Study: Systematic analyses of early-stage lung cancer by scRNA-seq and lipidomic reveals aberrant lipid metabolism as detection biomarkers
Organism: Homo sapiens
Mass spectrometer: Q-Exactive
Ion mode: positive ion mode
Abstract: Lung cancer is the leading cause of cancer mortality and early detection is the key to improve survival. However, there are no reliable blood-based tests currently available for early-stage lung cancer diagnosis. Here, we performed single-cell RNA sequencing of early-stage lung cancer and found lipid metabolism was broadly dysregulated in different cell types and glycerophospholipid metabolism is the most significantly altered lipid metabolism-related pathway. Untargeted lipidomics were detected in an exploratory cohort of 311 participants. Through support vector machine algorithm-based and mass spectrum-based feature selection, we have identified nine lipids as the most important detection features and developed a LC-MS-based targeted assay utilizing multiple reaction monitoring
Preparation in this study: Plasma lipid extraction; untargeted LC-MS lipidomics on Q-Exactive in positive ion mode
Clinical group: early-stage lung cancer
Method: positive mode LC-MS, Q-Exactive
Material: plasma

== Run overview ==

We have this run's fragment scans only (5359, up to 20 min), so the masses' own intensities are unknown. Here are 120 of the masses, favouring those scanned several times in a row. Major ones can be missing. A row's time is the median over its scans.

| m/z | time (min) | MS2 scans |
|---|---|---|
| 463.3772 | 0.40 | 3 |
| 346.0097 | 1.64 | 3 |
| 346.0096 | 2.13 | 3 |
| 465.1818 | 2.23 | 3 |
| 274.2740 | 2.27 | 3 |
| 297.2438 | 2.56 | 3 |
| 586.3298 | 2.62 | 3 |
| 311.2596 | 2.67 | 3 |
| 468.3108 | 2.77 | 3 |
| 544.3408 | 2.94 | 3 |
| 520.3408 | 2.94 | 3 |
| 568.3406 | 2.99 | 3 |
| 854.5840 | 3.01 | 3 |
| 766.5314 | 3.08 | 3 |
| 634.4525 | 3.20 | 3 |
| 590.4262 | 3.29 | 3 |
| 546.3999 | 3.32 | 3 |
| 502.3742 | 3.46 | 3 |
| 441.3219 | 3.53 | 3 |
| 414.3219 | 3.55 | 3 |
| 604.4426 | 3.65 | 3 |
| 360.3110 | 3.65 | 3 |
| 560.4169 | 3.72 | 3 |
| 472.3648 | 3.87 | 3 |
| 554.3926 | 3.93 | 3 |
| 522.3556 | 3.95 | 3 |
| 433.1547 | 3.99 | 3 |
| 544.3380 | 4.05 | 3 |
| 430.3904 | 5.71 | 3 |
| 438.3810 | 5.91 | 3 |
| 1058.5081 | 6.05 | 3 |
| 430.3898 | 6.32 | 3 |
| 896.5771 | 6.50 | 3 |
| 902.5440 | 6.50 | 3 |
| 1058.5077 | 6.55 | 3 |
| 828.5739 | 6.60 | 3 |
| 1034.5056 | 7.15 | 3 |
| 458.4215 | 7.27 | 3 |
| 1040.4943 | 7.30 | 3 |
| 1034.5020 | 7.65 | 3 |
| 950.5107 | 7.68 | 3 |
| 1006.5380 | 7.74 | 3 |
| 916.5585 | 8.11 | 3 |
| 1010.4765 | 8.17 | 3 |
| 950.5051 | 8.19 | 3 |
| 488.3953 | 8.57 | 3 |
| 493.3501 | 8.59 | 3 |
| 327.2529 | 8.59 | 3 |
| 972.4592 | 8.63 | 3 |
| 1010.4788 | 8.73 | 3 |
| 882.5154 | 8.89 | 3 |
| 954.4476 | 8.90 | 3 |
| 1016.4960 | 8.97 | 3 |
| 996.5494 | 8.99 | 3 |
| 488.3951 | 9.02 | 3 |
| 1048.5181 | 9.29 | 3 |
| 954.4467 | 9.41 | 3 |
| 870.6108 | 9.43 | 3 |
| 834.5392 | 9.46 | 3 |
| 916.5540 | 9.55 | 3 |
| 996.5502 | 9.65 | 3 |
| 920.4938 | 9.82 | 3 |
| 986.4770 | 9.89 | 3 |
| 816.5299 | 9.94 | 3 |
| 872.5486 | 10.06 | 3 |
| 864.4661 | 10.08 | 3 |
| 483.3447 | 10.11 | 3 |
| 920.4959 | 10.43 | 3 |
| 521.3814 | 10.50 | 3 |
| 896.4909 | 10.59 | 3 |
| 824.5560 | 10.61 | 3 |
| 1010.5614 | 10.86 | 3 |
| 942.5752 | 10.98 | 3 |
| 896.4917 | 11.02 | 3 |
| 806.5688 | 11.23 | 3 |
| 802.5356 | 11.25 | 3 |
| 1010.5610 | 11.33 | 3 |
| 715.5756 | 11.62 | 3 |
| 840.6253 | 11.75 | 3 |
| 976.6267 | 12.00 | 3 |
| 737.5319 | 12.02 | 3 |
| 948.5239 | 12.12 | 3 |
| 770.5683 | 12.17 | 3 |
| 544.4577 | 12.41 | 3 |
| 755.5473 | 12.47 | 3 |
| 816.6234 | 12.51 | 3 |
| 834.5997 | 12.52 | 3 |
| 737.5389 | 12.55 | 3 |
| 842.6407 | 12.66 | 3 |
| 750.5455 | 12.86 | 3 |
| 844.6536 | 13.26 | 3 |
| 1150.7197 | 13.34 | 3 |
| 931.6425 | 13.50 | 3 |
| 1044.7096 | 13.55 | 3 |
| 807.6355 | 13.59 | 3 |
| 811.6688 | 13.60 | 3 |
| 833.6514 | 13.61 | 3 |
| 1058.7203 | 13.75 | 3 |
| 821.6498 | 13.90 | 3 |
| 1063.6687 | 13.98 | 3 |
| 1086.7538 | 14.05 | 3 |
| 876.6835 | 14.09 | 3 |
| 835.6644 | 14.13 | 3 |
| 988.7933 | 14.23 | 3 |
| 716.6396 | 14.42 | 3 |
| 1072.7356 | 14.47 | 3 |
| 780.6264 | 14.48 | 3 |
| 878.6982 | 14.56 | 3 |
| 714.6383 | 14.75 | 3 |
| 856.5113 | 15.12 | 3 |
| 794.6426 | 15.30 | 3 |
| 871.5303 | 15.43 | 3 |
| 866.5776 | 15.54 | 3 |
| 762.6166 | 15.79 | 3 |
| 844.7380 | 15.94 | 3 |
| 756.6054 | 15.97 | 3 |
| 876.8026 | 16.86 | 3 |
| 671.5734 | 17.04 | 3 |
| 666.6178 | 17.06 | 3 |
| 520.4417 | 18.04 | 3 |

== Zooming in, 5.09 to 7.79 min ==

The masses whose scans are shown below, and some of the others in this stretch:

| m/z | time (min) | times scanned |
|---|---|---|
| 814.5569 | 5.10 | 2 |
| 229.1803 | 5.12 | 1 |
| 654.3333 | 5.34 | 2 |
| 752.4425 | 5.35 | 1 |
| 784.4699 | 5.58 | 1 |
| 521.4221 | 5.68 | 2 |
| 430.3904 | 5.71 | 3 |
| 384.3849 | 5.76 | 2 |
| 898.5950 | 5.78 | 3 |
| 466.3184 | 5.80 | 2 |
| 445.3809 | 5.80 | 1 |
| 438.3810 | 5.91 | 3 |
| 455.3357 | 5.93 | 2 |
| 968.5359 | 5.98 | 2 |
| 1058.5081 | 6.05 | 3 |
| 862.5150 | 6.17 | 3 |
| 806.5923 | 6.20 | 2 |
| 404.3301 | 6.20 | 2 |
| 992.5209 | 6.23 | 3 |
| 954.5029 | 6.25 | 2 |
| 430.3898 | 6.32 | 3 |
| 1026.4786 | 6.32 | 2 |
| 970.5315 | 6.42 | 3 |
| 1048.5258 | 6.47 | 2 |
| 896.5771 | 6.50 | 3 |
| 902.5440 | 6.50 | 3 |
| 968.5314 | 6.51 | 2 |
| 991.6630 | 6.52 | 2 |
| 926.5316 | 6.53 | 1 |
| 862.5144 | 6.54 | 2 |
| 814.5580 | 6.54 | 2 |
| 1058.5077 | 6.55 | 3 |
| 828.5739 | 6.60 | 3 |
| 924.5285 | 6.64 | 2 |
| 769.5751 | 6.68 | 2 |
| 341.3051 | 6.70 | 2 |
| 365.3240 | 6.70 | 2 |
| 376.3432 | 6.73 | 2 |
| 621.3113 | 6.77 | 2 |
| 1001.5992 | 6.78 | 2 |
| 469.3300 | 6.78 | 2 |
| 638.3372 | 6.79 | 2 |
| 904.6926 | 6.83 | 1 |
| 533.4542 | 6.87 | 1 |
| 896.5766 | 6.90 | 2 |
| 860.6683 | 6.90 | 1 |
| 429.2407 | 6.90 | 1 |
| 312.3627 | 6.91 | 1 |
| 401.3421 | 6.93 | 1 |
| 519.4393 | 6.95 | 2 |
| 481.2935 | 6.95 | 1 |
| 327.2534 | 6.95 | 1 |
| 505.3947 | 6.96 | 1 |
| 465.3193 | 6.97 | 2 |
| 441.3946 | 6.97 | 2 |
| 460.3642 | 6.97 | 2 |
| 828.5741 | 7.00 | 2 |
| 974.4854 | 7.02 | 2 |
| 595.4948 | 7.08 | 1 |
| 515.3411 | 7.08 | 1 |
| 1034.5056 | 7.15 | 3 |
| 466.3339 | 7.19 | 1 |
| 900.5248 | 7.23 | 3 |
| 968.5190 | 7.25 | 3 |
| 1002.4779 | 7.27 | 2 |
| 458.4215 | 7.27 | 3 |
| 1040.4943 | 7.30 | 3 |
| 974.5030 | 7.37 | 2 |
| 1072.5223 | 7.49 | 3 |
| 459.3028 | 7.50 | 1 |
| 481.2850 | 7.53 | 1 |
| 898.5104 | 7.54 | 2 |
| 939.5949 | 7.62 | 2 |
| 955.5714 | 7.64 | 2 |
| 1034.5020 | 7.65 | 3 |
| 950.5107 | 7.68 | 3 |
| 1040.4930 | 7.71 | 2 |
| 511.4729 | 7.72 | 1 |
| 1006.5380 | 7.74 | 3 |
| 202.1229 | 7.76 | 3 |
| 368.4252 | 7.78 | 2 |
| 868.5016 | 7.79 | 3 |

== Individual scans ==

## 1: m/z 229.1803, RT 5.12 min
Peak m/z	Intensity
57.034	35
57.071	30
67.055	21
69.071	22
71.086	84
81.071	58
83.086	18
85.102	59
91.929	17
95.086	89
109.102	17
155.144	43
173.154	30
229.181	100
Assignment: Tentatively the lipid MG 10:0 (C13H26O4, [M+H-H2O]+). (p = 0.56).
Peaks: 57.034 = C3H5O+; 57.071 = C4H9+; 67.055 = C5H7+; 69.071 = C5H9+; 71.086 = C5H11+; 81.071 = C6H9+; 83.086 = C6H11+; 85.102 = C6H13+; 95.086 = C7H11+; 109.102 = C8H13+; 155.144 = C10H19O+ loss of C3H6O2; 173.154 = C10H21O2+ loss of C3H4O; 229.181 = C13H25O3+ (precursor)

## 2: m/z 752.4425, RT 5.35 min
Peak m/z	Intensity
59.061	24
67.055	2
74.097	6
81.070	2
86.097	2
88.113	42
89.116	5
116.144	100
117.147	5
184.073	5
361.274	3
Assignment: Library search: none. No formula scored well. Fragments with one fitting formula: 116.144 C7H18N+, 88.113 C5H14N+, 74.097 C4H12N+, 59.061 C2H7N2+.

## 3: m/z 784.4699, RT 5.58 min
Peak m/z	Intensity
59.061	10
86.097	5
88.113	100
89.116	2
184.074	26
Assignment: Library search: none. No formula scored well. Fragments with one fitting formula: 88.113 C5H14N+, 86.097 C5H12N+, 59.061 C2H7N2+.

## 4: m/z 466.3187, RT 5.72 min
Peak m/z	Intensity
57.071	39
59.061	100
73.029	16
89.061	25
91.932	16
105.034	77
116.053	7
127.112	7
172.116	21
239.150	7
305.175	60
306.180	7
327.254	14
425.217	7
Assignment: Likely formula C26H40O6 ([M+NH4]+, ion C26H44NO6+). (p = 0.92).
Candidates for C26H40O6 [M+NH4]+, with the chance of each: 2,3-di(octanoyloxy)propyl benzoate, CCCCCCCC(=O)OCC(COC(=O)c1ccccc1)OC(=O)CCCCCCC, p=49%; CCCCCCCC(=O)OCC(COC(=O)CCCCCCC)OC(=O)c1ccccc1 (in silico), p=4%; other, p=47%
Peaks: 57.071 = C4H9+; 73.029 = C3H5O2+; 105.034 = C7H5O+; 127.112 = C8H15O+; 239.150 = C10H23O6+; 305.175 = C18H25O4+; 327.254 = C19H35O4+

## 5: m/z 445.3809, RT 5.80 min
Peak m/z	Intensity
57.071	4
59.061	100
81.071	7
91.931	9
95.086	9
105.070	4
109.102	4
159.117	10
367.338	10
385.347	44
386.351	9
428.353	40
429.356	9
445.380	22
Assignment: Tentative composition C28H49N2O2+. (p = 0.53).
Peaks: 57.071 = C4H9+; 59.061 = C2H7N2+; 81.071 = C6H9+; 95.086 = C7H11+; 159.117 = C12H15+; 367.338 = C27H43+ loss of CH6N2O2; 385.347 = C27H45O+ loss of CH4N2O; 428.353 = C28H46NO2+ loss of NH3; 445.380 = C28H49N2O2+ (precursor)

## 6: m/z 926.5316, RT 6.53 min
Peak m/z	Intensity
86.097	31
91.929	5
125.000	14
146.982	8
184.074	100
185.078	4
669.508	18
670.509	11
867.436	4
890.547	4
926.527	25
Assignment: Tentative composition C50H82KNO10P+. (p = 0.50).
Peaks: 86.097 = C5H12N+; 926.527 = C50H82KNO10P+ (precursor)

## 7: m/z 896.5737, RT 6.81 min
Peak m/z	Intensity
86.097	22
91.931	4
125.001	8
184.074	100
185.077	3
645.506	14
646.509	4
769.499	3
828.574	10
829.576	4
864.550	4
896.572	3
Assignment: Probably PC 44:11;O, C52H82NO9P, as [M+H]+. (p = 0.84).
Peaks: 86.097 = C5H12N+; 125.001 = C2H6O4P+; 645.506 = C40H70O4P+

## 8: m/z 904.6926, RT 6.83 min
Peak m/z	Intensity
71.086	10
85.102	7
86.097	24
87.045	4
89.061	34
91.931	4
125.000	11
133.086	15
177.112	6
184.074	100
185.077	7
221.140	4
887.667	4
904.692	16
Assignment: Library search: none. No formula scored well. Fragments with one fitting formula: 89.061 C4H9O2+, 86.097 C5H12N+, 85.102 C6H13+, 71.086 C5H11+.

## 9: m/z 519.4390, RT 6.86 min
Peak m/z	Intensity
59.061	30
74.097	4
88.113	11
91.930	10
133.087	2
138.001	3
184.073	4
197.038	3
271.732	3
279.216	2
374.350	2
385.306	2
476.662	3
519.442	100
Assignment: Composition C31H60NaO4+; not identified further. This ion alone may not settle the call.

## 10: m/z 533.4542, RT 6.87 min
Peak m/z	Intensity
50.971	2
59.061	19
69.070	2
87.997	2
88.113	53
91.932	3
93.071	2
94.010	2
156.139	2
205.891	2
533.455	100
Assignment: Composition C32H62NaO4+; not identified further. This ion alone may not settle the call.

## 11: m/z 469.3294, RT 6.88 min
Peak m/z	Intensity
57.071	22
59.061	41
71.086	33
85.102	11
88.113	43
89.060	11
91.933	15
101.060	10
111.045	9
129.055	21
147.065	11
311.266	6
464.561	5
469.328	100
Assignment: Tentative composition C28H46NaO4+. This ion alone may not settle the call.

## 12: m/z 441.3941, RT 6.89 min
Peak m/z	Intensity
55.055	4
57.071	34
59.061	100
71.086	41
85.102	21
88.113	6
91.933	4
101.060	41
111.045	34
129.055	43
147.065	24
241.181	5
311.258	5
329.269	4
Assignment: Likely formula C27H52O4 ([M+H]+, ion C27H53O4+). (p = 0.90). Likely class: Fatty Acyls.
Candidates for C27H52O4 [M+H]+, with the chance of each: CCCCCCCCCCCCCOC(=O)CCCCC(=O)OCCCCCCCC (in silico), p=14%; other, p=86%
Peaks: 57.071 = C4H9+; 71.086 = C5H11+; 85.102 = C6H13+; 101.060 = C5H9O2+; 111.045 = C6H7O2+; 129.055 = C6H9O3+; 147.065 = C6H11O4+; 241.181 = C14H25O3+; 311.258 = C19H35O3+

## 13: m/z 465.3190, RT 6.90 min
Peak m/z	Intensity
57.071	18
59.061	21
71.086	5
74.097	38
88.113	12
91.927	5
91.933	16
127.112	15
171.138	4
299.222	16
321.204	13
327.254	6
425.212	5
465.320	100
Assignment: Tentative composition C25H46NaO6+.

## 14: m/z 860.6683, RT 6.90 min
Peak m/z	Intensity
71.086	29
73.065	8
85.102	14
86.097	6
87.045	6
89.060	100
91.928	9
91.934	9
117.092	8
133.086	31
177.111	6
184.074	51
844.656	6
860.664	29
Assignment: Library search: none. No formula scored well. Fragments with one fitting formula: 89.060 C4H9O2+, 87.045 C4H7O2+, 86.097 C5H12N+, 85.102 C6H13+, 71.086 C5H11+.

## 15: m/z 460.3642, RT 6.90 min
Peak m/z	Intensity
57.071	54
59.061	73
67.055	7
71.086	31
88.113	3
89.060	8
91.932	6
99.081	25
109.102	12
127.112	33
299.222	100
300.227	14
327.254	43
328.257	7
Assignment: Tentative composition C25H50NO6+.
Peaks: 57.071 = C4H9+; 67.055 = C5H7+; 71.086 = C5H11+; 99.081 = C6H11O+; 109.102 = C8H13+; 127.112 = C8H15O+; 299.222 = C17H31O4+; 327.254 = C19H35O4+

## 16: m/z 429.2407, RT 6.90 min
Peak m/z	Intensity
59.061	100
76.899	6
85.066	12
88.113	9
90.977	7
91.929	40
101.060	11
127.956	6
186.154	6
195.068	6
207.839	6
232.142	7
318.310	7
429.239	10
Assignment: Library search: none. No formula scored well. Fragments with one fitting formula: 88.113 C5H14N+, 59.061 C2H7N2+.

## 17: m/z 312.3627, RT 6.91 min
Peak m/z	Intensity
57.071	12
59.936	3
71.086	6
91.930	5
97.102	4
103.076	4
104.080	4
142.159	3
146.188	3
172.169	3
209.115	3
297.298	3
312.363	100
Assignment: Tentative composition C21H46N+.

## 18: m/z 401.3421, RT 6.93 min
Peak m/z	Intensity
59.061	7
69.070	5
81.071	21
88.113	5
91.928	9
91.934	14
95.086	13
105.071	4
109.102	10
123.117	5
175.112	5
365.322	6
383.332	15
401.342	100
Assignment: [M+H]+ of C27H44O2; probably 7-Oxocholesterol, CC(C)CCCC(C)C1CCC2C3C(=O)C=C4CC(O)CCC4(C)C3CCC12C or a near isomer. (p = 0.82).
Candidates for C27H44O2 [M+H]+, with the chance of each: 7-Oxocholesterol, CC(C)CCCC(C)C1CCC2C3C(=O)C=C4CC(O)CCC4(C)C3CCC12C, p=28%; Cholesta-5,7-diene-1,3-diol, CC(C)CCCC(C)C1CCC2C3=CC=C4CC(O)CC(O)C4(C)C3CCC21C, p=10%; CCC(CCC(C)C1CCC2C1CCC1C3CCC(O)CC3=CC(=O)C12)C(C)C, p=7%; alfacalcidol, C=C1C(=CC=C2CCCC3(C)C2CCC3C(C)CCCC(C)C)CC(O)CC1O, p=6%; CC(C)CCCC(C)C1CCC2C3CCC4CC(=O)CCC4(C)C3C(=O)CC12C, p=6%; other, p=43%
Peaks: 69.070 = C5H9+; 81.071 = C6H9+; 95.086 = C7H11+; 105.071 = C8H9+; 109.102 = C8H13+; 123.117 = C9H15+; 175.112 = C12H15O+; 365.322 = C27H41+ loss of 2 H2O; 383.332 = C27H43O+ loss of H2O; 401.342 = C27H45O2+ (precursor)

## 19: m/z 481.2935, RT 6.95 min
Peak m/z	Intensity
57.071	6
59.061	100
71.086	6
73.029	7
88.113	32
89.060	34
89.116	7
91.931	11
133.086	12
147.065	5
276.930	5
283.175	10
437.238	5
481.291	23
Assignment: Tentative composition C25H46KO6+. This ion alone may not settle the call. Some main peaks are unassigned, so the spectrum may be mixed.

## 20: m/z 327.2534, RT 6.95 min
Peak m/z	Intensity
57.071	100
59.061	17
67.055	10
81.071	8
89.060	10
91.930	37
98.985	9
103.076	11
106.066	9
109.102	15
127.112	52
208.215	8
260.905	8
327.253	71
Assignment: Tentative composition C19H35O4+. Possibly formed in the source. (p = 0.74).
Peaks: 57.071 = C4H9+; 67.055 = C5H7+; 81.071 = C6H9+; 103.076 = C5H11O2+; 109.102 = C8H13+; 127.112 = C8H15O+; 327.253 = C19H35O4+ (precursor)

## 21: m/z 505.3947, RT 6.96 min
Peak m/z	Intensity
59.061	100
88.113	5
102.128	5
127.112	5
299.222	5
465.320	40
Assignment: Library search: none. No formula scored well. Fragments with one fitting formula: 102.128 C6H16N+, 59.061 C2H7N2+.

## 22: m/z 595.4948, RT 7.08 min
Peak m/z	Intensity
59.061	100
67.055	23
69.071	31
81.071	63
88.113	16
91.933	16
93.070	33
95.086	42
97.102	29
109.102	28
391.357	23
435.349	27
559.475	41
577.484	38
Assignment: Tentative composition C36H67O6+. (p = 0.88).
Peaks: 67.055 = C5H7+; 69.071 = C5H9+; 81.071 = C6H9+; 93.070 = C7H9+; 95.086 = C7H11+; 97.102 = C7H13+; 109.102 = C8H13+; 391.357 = C26H47O2+; 435.349 = C27H47O4+; 559.475 = C36H63O4+ loss of 2 H2O; 577.484 = C36H65O5+ loss of H2O

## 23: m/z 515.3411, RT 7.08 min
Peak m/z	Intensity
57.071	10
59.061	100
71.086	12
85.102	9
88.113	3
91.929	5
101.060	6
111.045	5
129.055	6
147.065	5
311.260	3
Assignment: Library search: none. No formula scored well. Fragments with one fitting formula: 85.102 C6H13+, 71.086 C5H11+, 59.061 C2H7N2+, 57.071 C4H9+.

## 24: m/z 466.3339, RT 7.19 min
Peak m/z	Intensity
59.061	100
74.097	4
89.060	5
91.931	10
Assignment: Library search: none. No formula scored well. Fragments with one fitting formula: 89.060 C4H9O2+, 59.061 C2H7N2+.

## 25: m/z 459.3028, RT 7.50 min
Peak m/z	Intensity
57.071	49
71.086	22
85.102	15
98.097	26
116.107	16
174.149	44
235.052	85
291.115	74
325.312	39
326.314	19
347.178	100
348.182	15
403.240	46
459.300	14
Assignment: Tentative composition C28H44O3P+. (p = 0.57).
Candidates for C28H43O3P [M+H]+, with the chance of each: bis(2,4-ditert-butylphenyl) hydrogen phosphite, CC(C)(C)c1ccc(OP(O)Oc2ccc(C(C)(C)C)cc2C(C)(C)C)c(C(C)(C)C)c1, p=28%; bis(3,4-ditert-butylphenyl) hydrogen phosphite, CC(C)(C)c1ccc(OP(O)Oc2ccc(C(C)(C)C)c(C(C)(C)C)c2)cc1C(C)(C)C, p=5%; bis(2,6-ditert-butylphenyl) hydrogen phosphite, CC(C)(C)c1cccc(C(C)(C)C)c1OP(O)Oc1c(C(C)(C)C)cccc1C(C)(C)C, p=4%; bis(2-tert-butylphenyl) octyl phosphite, CCCCCCCCOP(Oc1ccccc1C(C)(C)C)Oc1ccccc1C(C)(C)C, p=4%; bis(4-tert-butylphenyl) octyl phosphite, CCCCCCCCOP(Oc1ccc(C(C)(C)C)cc1)Oc1ccc(C(C)(C)C)cc1, p=3%; other, p=56%
Peaks: 57.071 = C4H9+; 71.086 = C5H11+; 85.102 = C6H13+; 235.052 = C12H12O3P+; 291.115 = C16H20O3P+; 347.178 = C20H28O3P+; 403.240 = C24H36O3P+ loss of C4H8; 459.300 = C28H44O3P+ (precursor)

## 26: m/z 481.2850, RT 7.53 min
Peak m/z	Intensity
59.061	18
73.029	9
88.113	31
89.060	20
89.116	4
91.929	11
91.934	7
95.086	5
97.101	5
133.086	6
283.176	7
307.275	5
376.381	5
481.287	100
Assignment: Likely formula C30H38N2O2 ([M+Na]+, ion C30H38N2NaO2+). This ion alone may not settle the call. (p = 0.72).
Peaks: 59.061 = C2H7N2+; 73.029 = C3H5O2+; 88.113 = C5H14N+; 95.086 = C7H11+; 97.101 = C7H13+; 481.287 = C30H38N2NaO2+ (precursor)

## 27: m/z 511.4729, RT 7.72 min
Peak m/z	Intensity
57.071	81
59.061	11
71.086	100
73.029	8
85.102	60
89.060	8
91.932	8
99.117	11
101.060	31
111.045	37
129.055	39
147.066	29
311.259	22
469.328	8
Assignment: Composition C32H63O4+; not identified further. (p = 0.99). Likely class: Fatty Acyls.
Peaks: 57.071 = C4H9+; 71.086 = C5H11+; 73.029 = C3H5O2+; 85.102 = C6H13+; 99.117 = C7H15+; 101.060 = C5H9O2+; 111.045 = C6H7O2+; 129.055 = C6H9O3+; 147.066 = C6H11O4+; 311.259 = C19H35O3+

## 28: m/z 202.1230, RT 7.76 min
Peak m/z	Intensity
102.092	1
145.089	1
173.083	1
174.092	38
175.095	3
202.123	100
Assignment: Composition C13H16NO+; not identified further. (p = 1.00). Likely class: Quinolines and derivatives.
Peaks: 174.092 = C11H12NO+ loss of C2H4; 202.123 = C13H16NO+ (precursor)

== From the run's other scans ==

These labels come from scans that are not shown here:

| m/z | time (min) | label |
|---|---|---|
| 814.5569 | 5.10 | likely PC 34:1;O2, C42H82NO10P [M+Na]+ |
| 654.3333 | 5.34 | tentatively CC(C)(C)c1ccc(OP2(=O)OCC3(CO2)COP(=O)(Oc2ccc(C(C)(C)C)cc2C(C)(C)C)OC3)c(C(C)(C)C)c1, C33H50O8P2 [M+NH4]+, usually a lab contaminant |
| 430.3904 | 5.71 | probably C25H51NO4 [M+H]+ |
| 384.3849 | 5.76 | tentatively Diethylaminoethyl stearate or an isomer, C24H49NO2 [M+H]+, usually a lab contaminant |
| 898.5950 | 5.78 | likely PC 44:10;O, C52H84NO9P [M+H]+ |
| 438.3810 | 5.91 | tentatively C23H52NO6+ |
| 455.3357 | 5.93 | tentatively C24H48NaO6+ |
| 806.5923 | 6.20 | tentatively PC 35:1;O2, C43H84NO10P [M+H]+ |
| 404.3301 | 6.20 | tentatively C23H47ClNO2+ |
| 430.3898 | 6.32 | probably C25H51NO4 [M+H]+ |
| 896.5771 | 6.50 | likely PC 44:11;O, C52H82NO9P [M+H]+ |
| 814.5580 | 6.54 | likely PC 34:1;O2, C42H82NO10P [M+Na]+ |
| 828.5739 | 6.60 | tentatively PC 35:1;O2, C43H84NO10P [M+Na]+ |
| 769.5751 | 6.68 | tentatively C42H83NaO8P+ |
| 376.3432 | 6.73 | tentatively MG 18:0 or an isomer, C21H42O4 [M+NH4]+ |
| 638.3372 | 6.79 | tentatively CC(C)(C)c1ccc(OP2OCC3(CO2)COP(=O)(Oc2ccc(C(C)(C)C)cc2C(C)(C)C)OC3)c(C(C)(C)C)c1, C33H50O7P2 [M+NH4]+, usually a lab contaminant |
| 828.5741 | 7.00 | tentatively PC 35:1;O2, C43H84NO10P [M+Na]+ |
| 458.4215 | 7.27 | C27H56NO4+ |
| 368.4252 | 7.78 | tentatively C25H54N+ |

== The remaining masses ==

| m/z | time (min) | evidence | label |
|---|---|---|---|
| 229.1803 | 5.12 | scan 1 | tentatively MG 10:0, C13H26O4 [M+H-H2O]+ |
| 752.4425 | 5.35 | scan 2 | unlabelled |
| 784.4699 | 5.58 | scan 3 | unlabelled |
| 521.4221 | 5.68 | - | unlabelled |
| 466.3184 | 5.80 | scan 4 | probably C26H40O6 [M+NH4]+ |
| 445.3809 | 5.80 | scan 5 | tentatively C28H49N2O2+ |
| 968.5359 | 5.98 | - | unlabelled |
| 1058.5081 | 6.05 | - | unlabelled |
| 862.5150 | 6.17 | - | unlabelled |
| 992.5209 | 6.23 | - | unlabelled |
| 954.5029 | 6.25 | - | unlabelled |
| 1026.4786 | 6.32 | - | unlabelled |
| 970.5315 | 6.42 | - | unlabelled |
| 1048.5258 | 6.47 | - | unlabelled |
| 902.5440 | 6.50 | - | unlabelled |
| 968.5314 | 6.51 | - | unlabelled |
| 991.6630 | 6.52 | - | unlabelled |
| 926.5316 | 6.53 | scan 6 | tentatively C50H82KNO10P+ |
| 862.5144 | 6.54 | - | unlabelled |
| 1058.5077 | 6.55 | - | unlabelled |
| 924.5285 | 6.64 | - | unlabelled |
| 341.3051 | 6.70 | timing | probably [M+H-H2O]+ of the molecule that gives 376.3432 (tentatively MG 18:0 or an isomer) |
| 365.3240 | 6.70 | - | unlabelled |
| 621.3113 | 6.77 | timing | probably [M+H]+ of the molecule that gives 638.3372 (C33H50O7P2), usually a lab contaminant |
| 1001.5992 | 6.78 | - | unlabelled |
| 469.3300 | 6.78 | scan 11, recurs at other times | tentatively C28H46NaO4+ (perhaps background, or a peak's tail) |
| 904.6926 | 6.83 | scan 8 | unlabelled |
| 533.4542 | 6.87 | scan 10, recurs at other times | probably C32H62NaO4+ (perhaps background, or a peak's tail) |
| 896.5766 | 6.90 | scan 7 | likely PC 44:11;O, C52H82NO9P [M+H]+ |
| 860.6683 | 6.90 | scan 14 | unlabelled |
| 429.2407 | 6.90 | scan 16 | unlabelled |
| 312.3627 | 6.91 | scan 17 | tentatively C21H46N+ |
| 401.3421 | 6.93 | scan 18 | likely 7-Oxocholesterol or an isomer, C27H44O2 [M+H]+ |
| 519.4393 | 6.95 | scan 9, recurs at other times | probably C31H60NaO4+ (perhaps background, or a peak's tail) |
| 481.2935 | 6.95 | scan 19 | tentatively C25H46KO6+ (the spectrum may be mixed) |
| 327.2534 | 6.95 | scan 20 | tentatively C19H35O4+ |
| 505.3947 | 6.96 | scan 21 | unlabelled |
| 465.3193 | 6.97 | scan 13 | tentatively C25H46NaO6+ |
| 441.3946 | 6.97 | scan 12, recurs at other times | probably C27H52O4 [M+H]+ (perhaps background, or a peak's tail) |
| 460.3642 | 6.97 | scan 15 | tentatively C25H50NO6+ |
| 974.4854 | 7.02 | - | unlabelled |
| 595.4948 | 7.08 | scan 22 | tentatively C36H67O6+ |
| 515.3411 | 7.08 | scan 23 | unlabelled |
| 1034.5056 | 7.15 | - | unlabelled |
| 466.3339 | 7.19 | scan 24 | unlabelled |
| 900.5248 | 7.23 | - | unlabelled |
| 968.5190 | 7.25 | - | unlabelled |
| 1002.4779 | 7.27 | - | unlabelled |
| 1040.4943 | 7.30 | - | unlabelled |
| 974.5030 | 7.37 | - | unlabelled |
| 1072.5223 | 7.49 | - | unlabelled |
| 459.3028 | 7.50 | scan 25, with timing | tentatively C28H44O3P+, though it may just be [M+H]+ of the molecule that gives 481.2850 (C30H38N2O2) |
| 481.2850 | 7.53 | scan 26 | probably C30H38N2O2 [M+Na]+ |
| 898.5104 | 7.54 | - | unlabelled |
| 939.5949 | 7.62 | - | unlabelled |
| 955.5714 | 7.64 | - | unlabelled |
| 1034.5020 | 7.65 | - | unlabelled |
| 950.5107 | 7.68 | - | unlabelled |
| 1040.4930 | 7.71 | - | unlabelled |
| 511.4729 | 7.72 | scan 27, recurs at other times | C32H63O4+ (perhaps background, or a peak's tail) |
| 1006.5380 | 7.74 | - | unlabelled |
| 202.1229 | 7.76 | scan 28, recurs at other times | C13H16NO+ (perhaps background, or a peak's tail) |
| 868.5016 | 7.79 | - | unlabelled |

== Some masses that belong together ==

- At 6.73 min, 2 masses probably come from one molecule, tentatively MG 18:0 or an isomer (C21H42O4): 376.3432 [M+NH4]+ and 341.3051 [M+H-H2O]+.
- At 6.79 min, 2 masses probably come from one molecule, tentatively CC(C)(C)c1ccc(OP2OCC3(CO2)COP(=O)(Oc2ccc(C(C)(C)C)cc2C(C)(C)C)OC3)c(C(C)(C)C)c1 (C33H50O7P2), usually a lab contaminant: 638.3372 [M+NH4]+ and 621.3113 [M+H]+.